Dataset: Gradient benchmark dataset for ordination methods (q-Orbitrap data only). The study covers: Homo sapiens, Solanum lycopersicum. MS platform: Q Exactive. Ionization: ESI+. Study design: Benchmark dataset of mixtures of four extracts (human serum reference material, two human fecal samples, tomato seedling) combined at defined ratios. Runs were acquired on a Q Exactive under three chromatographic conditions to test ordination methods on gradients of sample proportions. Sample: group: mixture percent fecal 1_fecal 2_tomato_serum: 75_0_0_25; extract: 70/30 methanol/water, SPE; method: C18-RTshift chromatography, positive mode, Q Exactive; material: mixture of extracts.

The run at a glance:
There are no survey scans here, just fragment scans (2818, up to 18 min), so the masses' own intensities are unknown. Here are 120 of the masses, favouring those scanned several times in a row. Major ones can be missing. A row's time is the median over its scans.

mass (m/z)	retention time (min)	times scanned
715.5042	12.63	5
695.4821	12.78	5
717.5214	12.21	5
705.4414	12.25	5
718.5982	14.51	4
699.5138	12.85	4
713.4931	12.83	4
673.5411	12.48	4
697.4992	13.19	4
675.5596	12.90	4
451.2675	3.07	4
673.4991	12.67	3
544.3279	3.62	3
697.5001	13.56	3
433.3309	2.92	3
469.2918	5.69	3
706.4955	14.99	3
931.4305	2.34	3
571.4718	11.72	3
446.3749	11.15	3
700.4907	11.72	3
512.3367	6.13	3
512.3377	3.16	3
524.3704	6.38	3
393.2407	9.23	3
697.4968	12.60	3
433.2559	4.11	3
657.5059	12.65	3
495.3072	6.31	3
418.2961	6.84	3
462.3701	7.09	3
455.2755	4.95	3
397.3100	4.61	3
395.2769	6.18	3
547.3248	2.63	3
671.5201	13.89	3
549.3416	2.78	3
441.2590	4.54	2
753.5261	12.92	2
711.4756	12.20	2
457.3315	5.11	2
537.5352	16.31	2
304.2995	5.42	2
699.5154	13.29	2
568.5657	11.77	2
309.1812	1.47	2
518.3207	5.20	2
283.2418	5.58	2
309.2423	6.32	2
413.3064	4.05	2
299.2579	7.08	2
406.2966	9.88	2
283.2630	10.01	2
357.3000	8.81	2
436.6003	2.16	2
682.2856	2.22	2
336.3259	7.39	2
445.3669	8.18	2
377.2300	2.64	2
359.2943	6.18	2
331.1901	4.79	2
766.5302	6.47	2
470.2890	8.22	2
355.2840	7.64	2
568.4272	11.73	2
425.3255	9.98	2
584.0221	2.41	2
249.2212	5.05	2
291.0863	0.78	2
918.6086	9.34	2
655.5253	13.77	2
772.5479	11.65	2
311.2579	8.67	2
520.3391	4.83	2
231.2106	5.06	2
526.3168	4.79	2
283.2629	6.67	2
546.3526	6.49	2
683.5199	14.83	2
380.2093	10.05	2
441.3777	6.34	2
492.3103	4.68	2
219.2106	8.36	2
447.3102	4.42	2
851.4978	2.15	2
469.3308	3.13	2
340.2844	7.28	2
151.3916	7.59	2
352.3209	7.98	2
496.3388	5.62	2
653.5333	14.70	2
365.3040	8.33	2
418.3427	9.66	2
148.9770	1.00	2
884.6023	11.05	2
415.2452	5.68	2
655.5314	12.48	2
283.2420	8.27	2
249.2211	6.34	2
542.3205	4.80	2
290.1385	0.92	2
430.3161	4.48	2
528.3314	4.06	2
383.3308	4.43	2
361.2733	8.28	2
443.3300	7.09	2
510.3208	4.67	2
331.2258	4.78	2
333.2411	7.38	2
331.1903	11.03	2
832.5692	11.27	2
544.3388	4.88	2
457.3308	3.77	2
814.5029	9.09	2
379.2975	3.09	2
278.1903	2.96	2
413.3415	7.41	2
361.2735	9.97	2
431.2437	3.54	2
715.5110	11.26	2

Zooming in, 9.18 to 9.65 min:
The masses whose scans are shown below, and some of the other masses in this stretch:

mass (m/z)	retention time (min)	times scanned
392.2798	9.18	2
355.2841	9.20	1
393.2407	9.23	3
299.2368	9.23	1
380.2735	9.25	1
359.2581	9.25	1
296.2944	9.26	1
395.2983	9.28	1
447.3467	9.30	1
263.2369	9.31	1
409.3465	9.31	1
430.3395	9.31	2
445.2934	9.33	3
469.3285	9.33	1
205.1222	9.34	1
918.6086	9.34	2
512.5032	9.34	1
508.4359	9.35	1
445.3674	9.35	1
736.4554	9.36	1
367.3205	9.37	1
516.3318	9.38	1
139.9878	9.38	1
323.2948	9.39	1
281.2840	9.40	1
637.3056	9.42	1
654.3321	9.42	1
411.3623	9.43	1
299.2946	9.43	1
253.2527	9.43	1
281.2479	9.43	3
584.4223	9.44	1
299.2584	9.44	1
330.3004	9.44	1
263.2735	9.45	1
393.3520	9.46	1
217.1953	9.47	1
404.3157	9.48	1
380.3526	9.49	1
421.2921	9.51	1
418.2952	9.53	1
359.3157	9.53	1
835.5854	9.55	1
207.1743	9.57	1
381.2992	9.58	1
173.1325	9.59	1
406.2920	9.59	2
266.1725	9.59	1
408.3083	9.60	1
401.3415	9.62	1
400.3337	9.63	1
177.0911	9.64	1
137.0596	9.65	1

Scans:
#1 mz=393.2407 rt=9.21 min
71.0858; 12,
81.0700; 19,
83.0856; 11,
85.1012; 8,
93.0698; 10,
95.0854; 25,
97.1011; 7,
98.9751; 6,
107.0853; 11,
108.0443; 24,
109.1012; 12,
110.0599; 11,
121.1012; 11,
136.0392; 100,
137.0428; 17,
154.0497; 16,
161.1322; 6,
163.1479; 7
Small ions: 163.1479 C12H19+, 161.1322 C12H17+, 154.0497 C7H8NO3+, 110.0599 C6H8NO+, 109.1012 C8H13+, 108.0443 C6H6NO+, 107.0853 C8H11+, 97.1011 C7H13+, 95.0854 C7H11+, 93.0698 C7H9+, 85.1012 C6H13+, 83.0856 C6H11+, 81.0700 C6H9+, 71.0858 C5H11+. Ranked ion formulas (unconfirmed): C18H37N2O5S+, score 0.10. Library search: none.

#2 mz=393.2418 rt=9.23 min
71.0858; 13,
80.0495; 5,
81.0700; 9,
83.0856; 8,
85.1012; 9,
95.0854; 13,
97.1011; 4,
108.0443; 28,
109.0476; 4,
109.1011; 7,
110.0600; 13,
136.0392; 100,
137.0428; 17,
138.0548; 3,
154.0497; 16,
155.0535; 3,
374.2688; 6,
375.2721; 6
Small ions: 154.0497 C7H8NO3+, 110.0600 C6H8NO+, 109.1011 C8H13+, 108.0443 C6H6NO+, 95.0854 C7H11+, 85.1012 C6H13+, 83.0856 C6H11+, 81.0700 C6H9+, 80.0495 C5H6N+, 71.0858 C5H11+. Ranked ion formulas (unconfirmed): C18H37N2O5S+, score 0.09. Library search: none.

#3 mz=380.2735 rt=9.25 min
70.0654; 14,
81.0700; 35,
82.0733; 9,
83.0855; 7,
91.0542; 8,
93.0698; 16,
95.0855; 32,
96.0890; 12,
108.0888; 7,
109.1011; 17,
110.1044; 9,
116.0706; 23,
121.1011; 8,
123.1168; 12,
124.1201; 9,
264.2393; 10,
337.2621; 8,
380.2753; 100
Small ions: 116.0706 C5H10NO2+, 109.1011 C8H13+, 95.0855 C7H11+, 93.0698 C7H9+, 91.0542 C7H7+, 83.0855 C6H11+, 81.0700 C6H9+, 70.0654 C4H8N+. Possible markers: 91.0542 (benzyl or tropylium), 70.0654 (proline immonium). No formula scored well. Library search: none.

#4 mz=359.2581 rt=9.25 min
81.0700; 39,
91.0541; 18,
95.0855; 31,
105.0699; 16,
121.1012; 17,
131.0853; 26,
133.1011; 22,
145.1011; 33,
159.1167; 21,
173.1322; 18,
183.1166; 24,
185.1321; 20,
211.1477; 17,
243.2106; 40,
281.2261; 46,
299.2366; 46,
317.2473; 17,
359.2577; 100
The ion is C23H35O3+. Confidence 1.00.
Fragment ions:
  359.2577 precursor
  317.2473 C21H33O2+
  299.2366 C21H31O+
  281.2261 C21H29+
  243.2106 C18H27+
  211.1477 C16H19+
  185.1321 C14H17+
  183.1166 C14H15+
  173.1322 C13H17+
  159.1167 C12H15+
  145.1011 C11H13+
  131.0853 C10H11+
  105.0699 C8H9+
  95.0855 C7H11+
  91.0541 C7H7+
  81.0700 C6H9+

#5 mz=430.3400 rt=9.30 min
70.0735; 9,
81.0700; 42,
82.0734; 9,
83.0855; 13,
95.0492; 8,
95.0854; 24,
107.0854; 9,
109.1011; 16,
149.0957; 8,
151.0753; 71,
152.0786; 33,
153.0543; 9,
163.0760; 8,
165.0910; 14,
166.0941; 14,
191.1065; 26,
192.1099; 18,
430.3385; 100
Small ions: 165.0910 C10H13O2+, 153.0543 C8H9O3+, 151.0753 C9H11O2+, 149.0957 C10H13O+, 109.1011 C8H13+, 107.0854 C8H11+, 95.0854 C7H11+, 95.0492 C6H7O+, 83.0855 C6H11+, 81.0700 C6H9+. No formula scored well. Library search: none.

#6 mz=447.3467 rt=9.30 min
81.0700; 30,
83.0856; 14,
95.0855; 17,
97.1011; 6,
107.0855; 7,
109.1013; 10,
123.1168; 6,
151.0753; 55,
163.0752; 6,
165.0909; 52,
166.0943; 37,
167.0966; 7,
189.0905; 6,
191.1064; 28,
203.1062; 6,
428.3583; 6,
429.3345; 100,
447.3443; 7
The ion is C28H47O4+. Confidence 1.00. Likely class: Prenol lipids.
Fragment ions:
  447.3443 precursor
  429.3345 C28H45O3+
  203.1062 C13H15O2+
  191.1064 C12H15O2+
  189.0905 C12H13O2+
  165.0909 C10H13O2+
  163.0752 C10H11O2+
  151.0753 C9H11O2+
  109.1013 C8H13+
  107.0855 C8H11+
  97.1011 C7H13+
  95.0855 C7H11+
  83.0856 C6H11+
  81.0700 C6H9+

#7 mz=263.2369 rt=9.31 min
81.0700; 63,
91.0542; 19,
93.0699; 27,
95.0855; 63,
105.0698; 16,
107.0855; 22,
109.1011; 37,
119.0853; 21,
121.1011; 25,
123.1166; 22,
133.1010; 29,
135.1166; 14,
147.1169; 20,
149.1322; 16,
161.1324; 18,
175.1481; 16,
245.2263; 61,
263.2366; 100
The ion is C18H31O+. Confidence 1.00. Likely class: Fatty Acyls.
Fragment ions:
  263.2366 precursor
  245.2263 C18H29+
  175.1481 C13H19+
  161.1324 C12H17+
  149.1322 C11H17+
  147.1169 C11H15+
  119.0853 C9H11+
  109.1011 C8H13+
  107.0855 C8H11+
  105.0698 C8H9+
  95.0855 C7H11+
  93.0699 C7H9+
  91.0542 C7H7+
  81.0700 C6H9+

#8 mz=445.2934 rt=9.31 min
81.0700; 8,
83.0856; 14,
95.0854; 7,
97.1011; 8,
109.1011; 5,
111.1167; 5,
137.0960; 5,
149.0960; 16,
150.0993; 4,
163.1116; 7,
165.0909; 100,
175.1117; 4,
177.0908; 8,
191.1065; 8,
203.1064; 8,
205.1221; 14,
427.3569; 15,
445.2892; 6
Small ions: 163.1116 C11H15O+, 149.0960 C10H13O+, 137.0960 C9H13O+, 109.1011 C8H13+, 97.1011 C7H13+, 95.0854 C7H11+, 83.0856 C6H11+, 81.0700 C6H9+. Ranked ion formulas (unconfirmed): C27H41O5+, score 0.26; C25H42NaO5+, score 0.09. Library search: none.

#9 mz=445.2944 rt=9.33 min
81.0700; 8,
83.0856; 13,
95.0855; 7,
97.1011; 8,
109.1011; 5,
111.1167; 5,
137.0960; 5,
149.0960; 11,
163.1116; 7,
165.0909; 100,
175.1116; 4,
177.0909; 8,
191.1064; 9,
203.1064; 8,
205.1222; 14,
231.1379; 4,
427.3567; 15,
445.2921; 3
Ranked ion formulas (unconfirmed): C27H41O5+, score 0.87. If C27H41O5+: assigned product ions: 205.1222 C13H17O2+, 203.1064 C13H15O2+, 191.1064 C12H15O2+, 177.0909 C11H13O2+, 165.0909 C10H13O2+, 163.1116 C11H15O+, 149.0960 C10H13O+, 137.0960 C9H13O+, 111.1167 C8H15+, 109.1011 C8H13+, 97.1011 C7H13+, 95.0855 C7H11+, 83.0856 C6H11+, 81.0700 C6H9+. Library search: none.

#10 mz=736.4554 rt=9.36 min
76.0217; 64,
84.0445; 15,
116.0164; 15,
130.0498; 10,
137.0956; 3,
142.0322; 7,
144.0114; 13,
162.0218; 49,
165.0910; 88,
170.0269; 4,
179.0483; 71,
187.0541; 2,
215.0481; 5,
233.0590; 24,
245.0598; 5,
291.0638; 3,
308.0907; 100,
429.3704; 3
The ion is C39H66N3O8S+. Confidence 0.96.
Fragment ions:
  165.0910 C10H13O2+
  162.0218 C5H8NO3S+
  144.0114 C5H6NO2S+
  142.0322 C6H8NOS+
  130.0498 C5H8NO3+
  116.0164 C4H6NOS+
  84.0445 C4H6NO+
  76.0217 C2H6NS+

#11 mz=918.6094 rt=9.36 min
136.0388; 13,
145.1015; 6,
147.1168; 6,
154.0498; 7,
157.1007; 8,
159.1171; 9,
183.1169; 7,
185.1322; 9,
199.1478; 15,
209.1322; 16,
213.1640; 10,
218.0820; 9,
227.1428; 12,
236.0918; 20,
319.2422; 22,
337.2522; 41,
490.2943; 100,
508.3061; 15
Small ions: 159.1171 C12H15+, 157.1007 C12H13+, 154.0498 C7H8NO3+, 147.1168 C11H15+, 145.1015 C11H13+. No formula scored well. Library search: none.

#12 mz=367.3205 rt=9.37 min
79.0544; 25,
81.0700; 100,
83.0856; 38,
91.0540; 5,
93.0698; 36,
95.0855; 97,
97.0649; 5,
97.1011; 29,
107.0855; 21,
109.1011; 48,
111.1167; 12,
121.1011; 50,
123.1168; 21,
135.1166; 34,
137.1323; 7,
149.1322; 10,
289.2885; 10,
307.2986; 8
The ion is C23H43O3+. Confidence 0.99.
Fragment ions:
  307.2986 C21H39O+
  289.2885 C21H37+
  149.1322 C11H17+
  137.1323 C10H17+
  111.1167 C8H15+
  109.1011 C8H13+
  107.0855 C8H11+
  97.1011 C7H13+
  97.0649 C6H9O+
  95.0855 C7H11+
  93.0698 C7H9+
  91.0540 C7H7+
  83.0856 C6H11+
  81.0700 C6H9+
  79.0544 C6H7+

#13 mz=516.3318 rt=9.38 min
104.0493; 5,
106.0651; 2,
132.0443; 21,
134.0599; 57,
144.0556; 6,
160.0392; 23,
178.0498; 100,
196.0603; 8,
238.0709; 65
Precursor ion composition C30H46NO6+; no structure assigned.
Fragment ions:
  238.0709 C11H12NO5+
  196.0603 C9H10NO4+
  178.0498 C9H8NO3+
  160.0392 C9H6NO2+
  134.0599 C8H8NO+
  132.0443 C8H6NO+
  104.0493 C7H6N+

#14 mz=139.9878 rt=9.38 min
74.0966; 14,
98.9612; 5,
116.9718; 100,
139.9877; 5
Reads as inorganic or metal-containing ion. A better scan would help confirm this. Confidence 0.78.

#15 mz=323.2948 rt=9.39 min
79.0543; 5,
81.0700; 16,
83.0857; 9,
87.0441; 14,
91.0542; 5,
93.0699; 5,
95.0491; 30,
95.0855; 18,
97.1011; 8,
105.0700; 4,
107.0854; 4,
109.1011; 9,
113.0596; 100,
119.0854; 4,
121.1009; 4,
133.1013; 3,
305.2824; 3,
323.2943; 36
Ion formula probably C21H39O2+. Confidence 0.81.
Fragment ions:
  323.2943 precursor
  113.0596 C6H9O2+
  109.1011 C8H13+
  97.1011 C7H13+
  95.0855 C7H11+
  95.0491 C6H7O+
  93.0699 C7H9+
  91.0542 C7H7+
  87.0441 C4H7O2+
  83.0857 C6H11+
  81.0700 C6H9+
  79.0543 C6H7+

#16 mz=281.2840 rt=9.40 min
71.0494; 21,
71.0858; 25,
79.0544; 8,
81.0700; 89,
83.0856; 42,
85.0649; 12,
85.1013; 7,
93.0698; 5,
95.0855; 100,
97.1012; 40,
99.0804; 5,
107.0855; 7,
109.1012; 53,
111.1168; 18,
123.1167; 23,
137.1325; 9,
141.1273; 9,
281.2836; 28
Ion formula probably C19H37O+. Confidence 0.89.
Fragment ions:
  281.2836 precursor
  141.1273 C9H17O+
  137.1325 C10H17+
  111.1168 C8H15+
  109.1012 C8H13+
  107.0855 C8H11+
  99.0804 C6H11O+
  97.1012 C7H13+
  95.0855 C7H11+
  93.0698 C7H9+
  85.1013 C6H13+
  85.0649 C5H9O+
  83.0856 C6H11+
  81.0700 C6H9+
  79.0544 C6H7+
  71.0858 C5H11+
  71.0494 C4H7O+

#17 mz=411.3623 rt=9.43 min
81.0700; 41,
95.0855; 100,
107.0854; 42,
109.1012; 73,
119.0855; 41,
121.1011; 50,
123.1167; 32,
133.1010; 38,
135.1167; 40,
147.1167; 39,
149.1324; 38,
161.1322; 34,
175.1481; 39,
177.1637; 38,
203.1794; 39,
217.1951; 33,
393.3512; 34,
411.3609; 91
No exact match. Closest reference: Beta-Boswellic acid, CC1CCC2(C)CCC3(C)C(=CCC4C5(C)CCC(O)C(C)(C(=O)O)C5CCC43C)C2C1C ([M+H-H2O]+ 439.3571), shifted by -27.9949 (-CO). That gives C29H47O+. The formula is firmer than the structure.
Fragment ions:
  411.3609 precursor
  217.1951 C16H25+
  203.1794 C15H23+
  177.1637 C13H21+
  175.1481 C13H19+
  161.1322 C12H17+
  149.1324 C11H17+
  147.1167 C11H15+
  119.0855 C9H11+
  109.1012 C8H13+
  107.0854 C8H11+
  95.0855 C7H11+
  81.0700 C6H9+

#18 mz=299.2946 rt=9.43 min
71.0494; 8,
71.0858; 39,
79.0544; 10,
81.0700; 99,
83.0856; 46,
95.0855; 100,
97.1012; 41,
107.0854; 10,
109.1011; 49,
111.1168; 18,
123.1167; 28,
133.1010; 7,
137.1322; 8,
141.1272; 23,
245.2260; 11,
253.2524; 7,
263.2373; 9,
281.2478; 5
Likely formula C19H38O2 ([M+H]+, ion C19H39O2+). Confidence 0.81.
Fragment ions:
  253.2524 C17H33O+
  141.1272 C9H17O+
  137.1322 C10H17+
  111.1168 C8H15+
  109.1011 C8H13+
  107.0854 C8H11+
  97.1012 C7H13+
  95.0855 C7H11+
  83.0856 C6H11+
  81.0700 C6H9+
  79.0544 C6H7+
  71.0858 C5H11+
  71.0494 C4H7O+
Ranked candidates for C19H38O2 [M+H]+:
  nonadec-10-ene-1,2-diol, CCCCCCCCC=CCCCCCCCC(O)CO, p=0.07
  10-hydroxynonadecan-2-one, CCCCCCCCCC(O)CCCCCCCC(C)=O, p=0.05
  none of these, p=0.88

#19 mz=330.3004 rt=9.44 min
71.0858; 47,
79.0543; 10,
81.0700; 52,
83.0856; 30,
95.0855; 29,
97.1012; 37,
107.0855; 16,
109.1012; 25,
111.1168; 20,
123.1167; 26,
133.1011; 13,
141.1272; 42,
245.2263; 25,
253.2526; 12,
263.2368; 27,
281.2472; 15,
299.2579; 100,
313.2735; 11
The ion is C19H40NO3+. Confidence 1.00.
Fragment ions:
  313.2735 C19H37O3+
  299.2579 C18H35O3+
  281.2472 C18H33O2+
  263.2368 C18H31O+
  253.2526 C17H33O+
  245.2263 C18H29+
  141.1272 C9H17O+
  111.1168 C8H15+
  109.1012 C8H13+
  107.0855 C8H11+
  97.1012 C7H13+
  95.0855 C7H11+
  83.0856 C6H11+
  81.0700 C6H9+
  79.0543 C6H7+
  71.0858 C5H11+

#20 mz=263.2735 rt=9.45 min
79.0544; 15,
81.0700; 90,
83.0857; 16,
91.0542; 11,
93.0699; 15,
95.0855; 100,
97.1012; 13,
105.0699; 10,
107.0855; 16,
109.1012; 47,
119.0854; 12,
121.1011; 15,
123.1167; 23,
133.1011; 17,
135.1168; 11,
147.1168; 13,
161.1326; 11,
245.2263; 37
Appears at about the same time as scan 18, and together they fit one molecule, C19H38O2, as [M+H]+ there and [M+H-2H2O]+ here. The ion is then C19H35+.
Fragment ions:
  109.1012 C8H13+
  107.0855 C8H11+
  97.1012 C7H13+
  95.0855 C7H11+
  93.0699 C7H9+
  83.0857 C6H11+
  81.0700 C6H9+
  79.0544 C6H7+

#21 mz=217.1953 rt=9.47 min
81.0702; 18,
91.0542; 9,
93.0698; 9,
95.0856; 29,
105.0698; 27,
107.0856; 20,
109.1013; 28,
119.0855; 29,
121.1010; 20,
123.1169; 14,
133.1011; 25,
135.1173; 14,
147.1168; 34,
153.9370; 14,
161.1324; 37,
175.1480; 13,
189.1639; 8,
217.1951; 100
The ion is C16H25+. Confidence 1.00.
Fragment ions:
  217.1951 precursor
  189.1639 C14H21+
  175.1480 C13H19+
  161.1324 C12H17+
  147.1168 C11H15+
  119.0855 C9H11+
  109.1013 C8H13+
  107.0856 C8H11+
  105.0698 C8H9+
  95.0856 C7H11+
  93.0698 C7H9+
  91.0542 C7H7+
  81.0702 C6H9+

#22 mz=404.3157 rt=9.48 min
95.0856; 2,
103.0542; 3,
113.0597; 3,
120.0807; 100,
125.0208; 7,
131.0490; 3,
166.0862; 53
Putatively Phe-C16:0 (C25H41NO3, [M+H]+): C(CCCCCCCCCCCCCC)C(=O)NC(Cc1ccccc1)C(=O)O The spectrum does not separate it from FA 16:0 amide of phenylalanine.
Fragment ions:
  166.0862 C9H12NO2+
  131.0490 C9H7O+
  120.0807 C8H10N+
  103.0542 C8H7+
  95.0856 C7H11+

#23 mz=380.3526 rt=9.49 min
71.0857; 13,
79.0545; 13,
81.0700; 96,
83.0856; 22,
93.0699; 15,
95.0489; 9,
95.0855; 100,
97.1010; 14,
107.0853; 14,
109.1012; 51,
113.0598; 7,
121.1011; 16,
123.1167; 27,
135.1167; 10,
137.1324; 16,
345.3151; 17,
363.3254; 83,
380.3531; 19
Likely formula C24H42O2 ([M+NH4]+, ion C24H46NO2+). Confidence 0.84.
Fragment ions:
  380.3531 precursor
  363.3254 C24H43O2+
  345.3151 C24H41O+
  137.1324 C10H17+
  113.0598 C6H9O2+
  109.1012 C8H13+
  107.0853 C8H11+
  97.1010 C7H13+
  95.0855 C7H11+
  95.0489 C6H7O+
  93.0699 C7H9+
  83.0856 C6H11+
  81.0700 C6H9+
  79.0545 C6H7+
  71.0857 C5H11+

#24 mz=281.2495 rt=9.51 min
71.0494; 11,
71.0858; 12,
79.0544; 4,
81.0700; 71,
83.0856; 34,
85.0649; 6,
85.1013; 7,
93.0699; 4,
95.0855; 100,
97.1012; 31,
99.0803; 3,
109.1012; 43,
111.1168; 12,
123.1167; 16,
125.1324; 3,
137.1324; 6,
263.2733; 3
Small ions: 85.1013 C6H13+, 85.0649 C5H9O+, 83.0856 C6H11+, 81.0700 C6H9+, 71.0858 C5H11+, 71.0494 C4H7O+. No formula scored well. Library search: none.

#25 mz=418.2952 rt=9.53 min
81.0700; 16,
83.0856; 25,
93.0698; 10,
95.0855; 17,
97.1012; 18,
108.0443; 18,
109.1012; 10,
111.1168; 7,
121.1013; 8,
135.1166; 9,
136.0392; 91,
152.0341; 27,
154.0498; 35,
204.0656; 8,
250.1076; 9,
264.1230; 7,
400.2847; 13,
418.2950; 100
The ion is C25H40NO4+. Confidence 1.00. Likely class: Benzene and substituted derivatives.
Fragment ions:
  418.2950 precursor
  400.2847 C25H38NO3+
  264.1230 C14H18NO4+
  250.1076 C13H16NO4+
  204.0656 C11H10NO3+
  154.0498 C7H8NO3+
  152.0341 C7H6NO3+
  136.0392 C7H6NO2+
  111.1168 C8H15+
  109.1012 C8H13+
  108.0443 C6H6NO+
  97.1012 C7H13+
  95.0855 C7H11+
  93.0698 C7H9+
  83.0856 C6H11+
  81.0700 C6H9+

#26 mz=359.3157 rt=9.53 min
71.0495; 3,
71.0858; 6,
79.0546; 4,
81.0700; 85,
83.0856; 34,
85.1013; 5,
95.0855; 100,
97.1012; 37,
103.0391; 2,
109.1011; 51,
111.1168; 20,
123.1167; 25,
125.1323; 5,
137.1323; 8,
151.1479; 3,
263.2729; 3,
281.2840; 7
Likely formula C21H42O4 ([M+H]+, ion C21H43O4+). Confidence 0.98. Likely class: Fatty Acyls.
Fragment ions:
  281.2840 C19H37O+
  137.1323 C10H17+
  125.1323 C9H17+
  111.1168 C8H15+
  109.1011 C8H13+
  97.1012 C7H13+
  95.0855 C7H11+
  85.1013 C6H13+
  83.0856 C6H11+
  81.0700 C6H9+
  79.0546 C6H7+
  71.0858 C5H11+
Ranked candidates for C21H42O4 [M+H]+:
  CCCCCCCCCCCCCCCC(O)CC(O)COC(C)=O (in silico), p=0.15
  none of these, p=0.85

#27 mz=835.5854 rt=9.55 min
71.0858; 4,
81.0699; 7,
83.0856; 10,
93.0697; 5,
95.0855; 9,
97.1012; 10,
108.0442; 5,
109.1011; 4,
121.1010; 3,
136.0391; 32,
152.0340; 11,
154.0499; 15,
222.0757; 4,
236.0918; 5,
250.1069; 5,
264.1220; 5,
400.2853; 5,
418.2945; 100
The ion is C50H79N2O8+. Confidence 0.99. Likely class: Benzene and substituted derivatives.
Fragment ions:
  418.2945 C25H40NO4+
  400.2853 C25H38NO3+
  264.1220 C14H18NO4+
  250.1069 C13H16NO4+
  236.0918 C12H14NO4+
  222.0757 C11H12NO4+
  154.0499 C7H8NO3+
  152.0340 C7H6NO3+
  136.0391 C7H6NO2+
  109.1011 C8H13+
  108.0442 C6H6NO+
  97.1012 C7H13+
  95.0855 C7H11+
  93.0697 C7H9+
  83.0856 C6H11+
  81.0699 C6H9+

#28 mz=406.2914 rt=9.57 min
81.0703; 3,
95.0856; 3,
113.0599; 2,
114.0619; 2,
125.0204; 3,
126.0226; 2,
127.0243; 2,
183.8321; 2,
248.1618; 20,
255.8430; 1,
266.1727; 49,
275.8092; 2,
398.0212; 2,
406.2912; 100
Small ions: 95.0856 C7H11+, 81.0703 C6H9+. No formula scored well. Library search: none.

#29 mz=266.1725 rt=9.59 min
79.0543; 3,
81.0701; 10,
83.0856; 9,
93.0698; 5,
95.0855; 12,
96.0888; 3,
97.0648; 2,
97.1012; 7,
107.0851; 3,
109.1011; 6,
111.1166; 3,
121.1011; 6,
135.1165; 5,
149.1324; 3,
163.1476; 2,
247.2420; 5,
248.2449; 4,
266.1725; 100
Ion formula probably C13H25NNaO3+. Another ion of the same compound would help confirm this. Confidence 0.88.
Fragment ions:
  266.1725 precursor
  163.1476 C12H19+
  149.1324 C11H17+
  111.1166 C8H15+
  109.1011 C8H13+
  107.0851 C8H11+
  97.1012 C7H13+
  97.0648 C6H9O+
  95.0855 C7H11+
  93.0698 C7H9+
  83.0856 C6H11+
  81.0701 C6H9+
  79.0543 C6H7+

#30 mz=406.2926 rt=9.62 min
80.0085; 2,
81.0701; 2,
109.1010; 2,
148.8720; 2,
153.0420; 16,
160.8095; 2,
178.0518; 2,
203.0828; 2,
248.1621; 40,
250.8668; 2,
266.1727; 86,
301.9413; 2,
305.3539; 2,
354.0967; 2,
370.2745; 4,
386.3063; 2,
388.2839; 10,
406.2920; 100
Ranked ion formulas (unconfirmed): C22H41NNaO4+, score 0.13. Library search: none.

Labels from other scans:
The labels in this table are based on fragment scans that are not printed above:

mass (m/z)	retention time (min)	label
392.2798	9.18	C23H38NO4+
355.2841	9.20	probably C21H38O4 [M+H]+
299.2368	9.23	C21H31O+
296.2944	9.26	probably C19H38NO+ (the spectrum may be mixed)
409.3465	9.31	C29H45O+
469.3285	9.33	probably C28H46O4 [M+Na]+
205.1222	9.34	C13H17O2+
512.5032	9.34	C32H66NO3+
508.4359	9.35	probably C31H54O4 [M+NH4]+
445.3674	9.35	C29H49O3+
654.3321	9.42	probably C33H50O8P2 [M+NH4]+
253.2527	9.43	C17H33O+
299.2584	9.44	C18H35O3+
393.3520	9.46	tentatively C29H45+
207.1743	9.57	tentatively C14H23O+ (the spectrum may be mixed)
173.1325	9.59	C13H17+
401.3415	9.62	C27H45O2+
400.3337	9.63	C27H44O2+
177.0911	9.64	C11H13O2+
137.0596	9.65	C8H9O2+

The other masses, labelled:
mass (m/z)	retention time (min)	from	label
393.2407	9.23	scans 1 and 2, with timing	probably [M+K]+ of the molecule that gives 355.2841 (C21H38O4)
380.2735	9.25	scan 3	no label
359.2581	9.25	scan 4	C23H35O3+
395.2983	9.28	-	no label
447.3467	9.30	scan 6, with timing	probably [M+H]+ of the molecule that gives 469.3285 (C28H46O4)
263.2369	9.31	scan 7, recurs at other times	C18H31O+ (perhaps background, or a peak's tail)
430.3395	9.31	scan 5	no label
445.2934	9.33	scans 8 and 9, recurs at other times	no label (perhaps background, or a peak's tail)
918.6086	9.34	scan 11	no label
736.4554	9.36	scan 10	C39H66N3O8S+
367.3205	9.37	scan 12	C23H43O3+
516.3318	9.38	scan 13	C30H46NO6+
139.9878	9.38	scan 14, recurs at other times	probably an inorganic or metal-containing ion (perhaps background, or a peak's tail)
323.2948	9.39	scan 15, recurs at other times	tentatively C21H39O2+ (perhaps background, or a peak's tail)
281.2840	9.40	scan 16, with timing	probably [M+H-H2O]+ of the molecule that gives 299.2946 (C19H38O2)
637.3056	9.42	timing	probably [M+H]+ of the molecule that gives 654.3321 (C33H50O8P2)
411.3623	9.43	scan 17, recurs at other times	C29H47O+ (perhaps background, or a peak's tail)
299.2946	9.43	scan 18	probably C19H38O2 [M+H]+
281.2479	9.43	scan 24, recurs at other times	no label (perhaps background, or a peak's tail)
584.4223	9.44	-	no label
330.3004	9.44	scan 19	C19H40NO3+
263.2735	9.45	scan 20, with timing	probably [M+H-2H2O]+ of the molecule that gives 299.2946 (C19H38O2)
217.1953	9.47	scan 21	C16H25+
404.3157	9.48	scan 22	putatively Phe-C16:0 or an isomer, C25H41NO3 [M+H]+
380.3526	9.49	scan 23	probably C24H42O2 [M+NH4]+
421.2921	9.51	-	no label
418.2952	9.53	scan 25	C25H40NO4+
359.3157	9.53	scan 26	probably C21H42O4 [M+H]+
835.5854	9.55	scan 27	C50H79N2O8+
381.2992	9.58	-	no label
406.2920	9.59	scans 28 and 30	no label
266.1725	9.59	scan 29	tentatively C13H25NNaO3+
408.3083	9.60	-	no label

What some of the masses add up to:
- At 9.20 min, 2 masses probably come from one molecule, C21H38O4: 355.2841 [M+H]+ and 393.2407 [M+K]+.
- At 9.33 min, 2 masses probably come from one molecule, C28H46O4: 469.3285 [M+Na]+ and 447.3467 [M+H]+.
- At 9.42 min, 2 masses probably come from one molecule, C33H50O8P2: 654.3321 [M+NH4]+ and 637.3056 [M+H]+.
- At 9.43 min, 3 masses probably come from one molecule, C19H38O2: 299.2946 [M+H]+, 281.2840 [M+H-H2O]+ and 263.2735 [M+H-2H2O]+.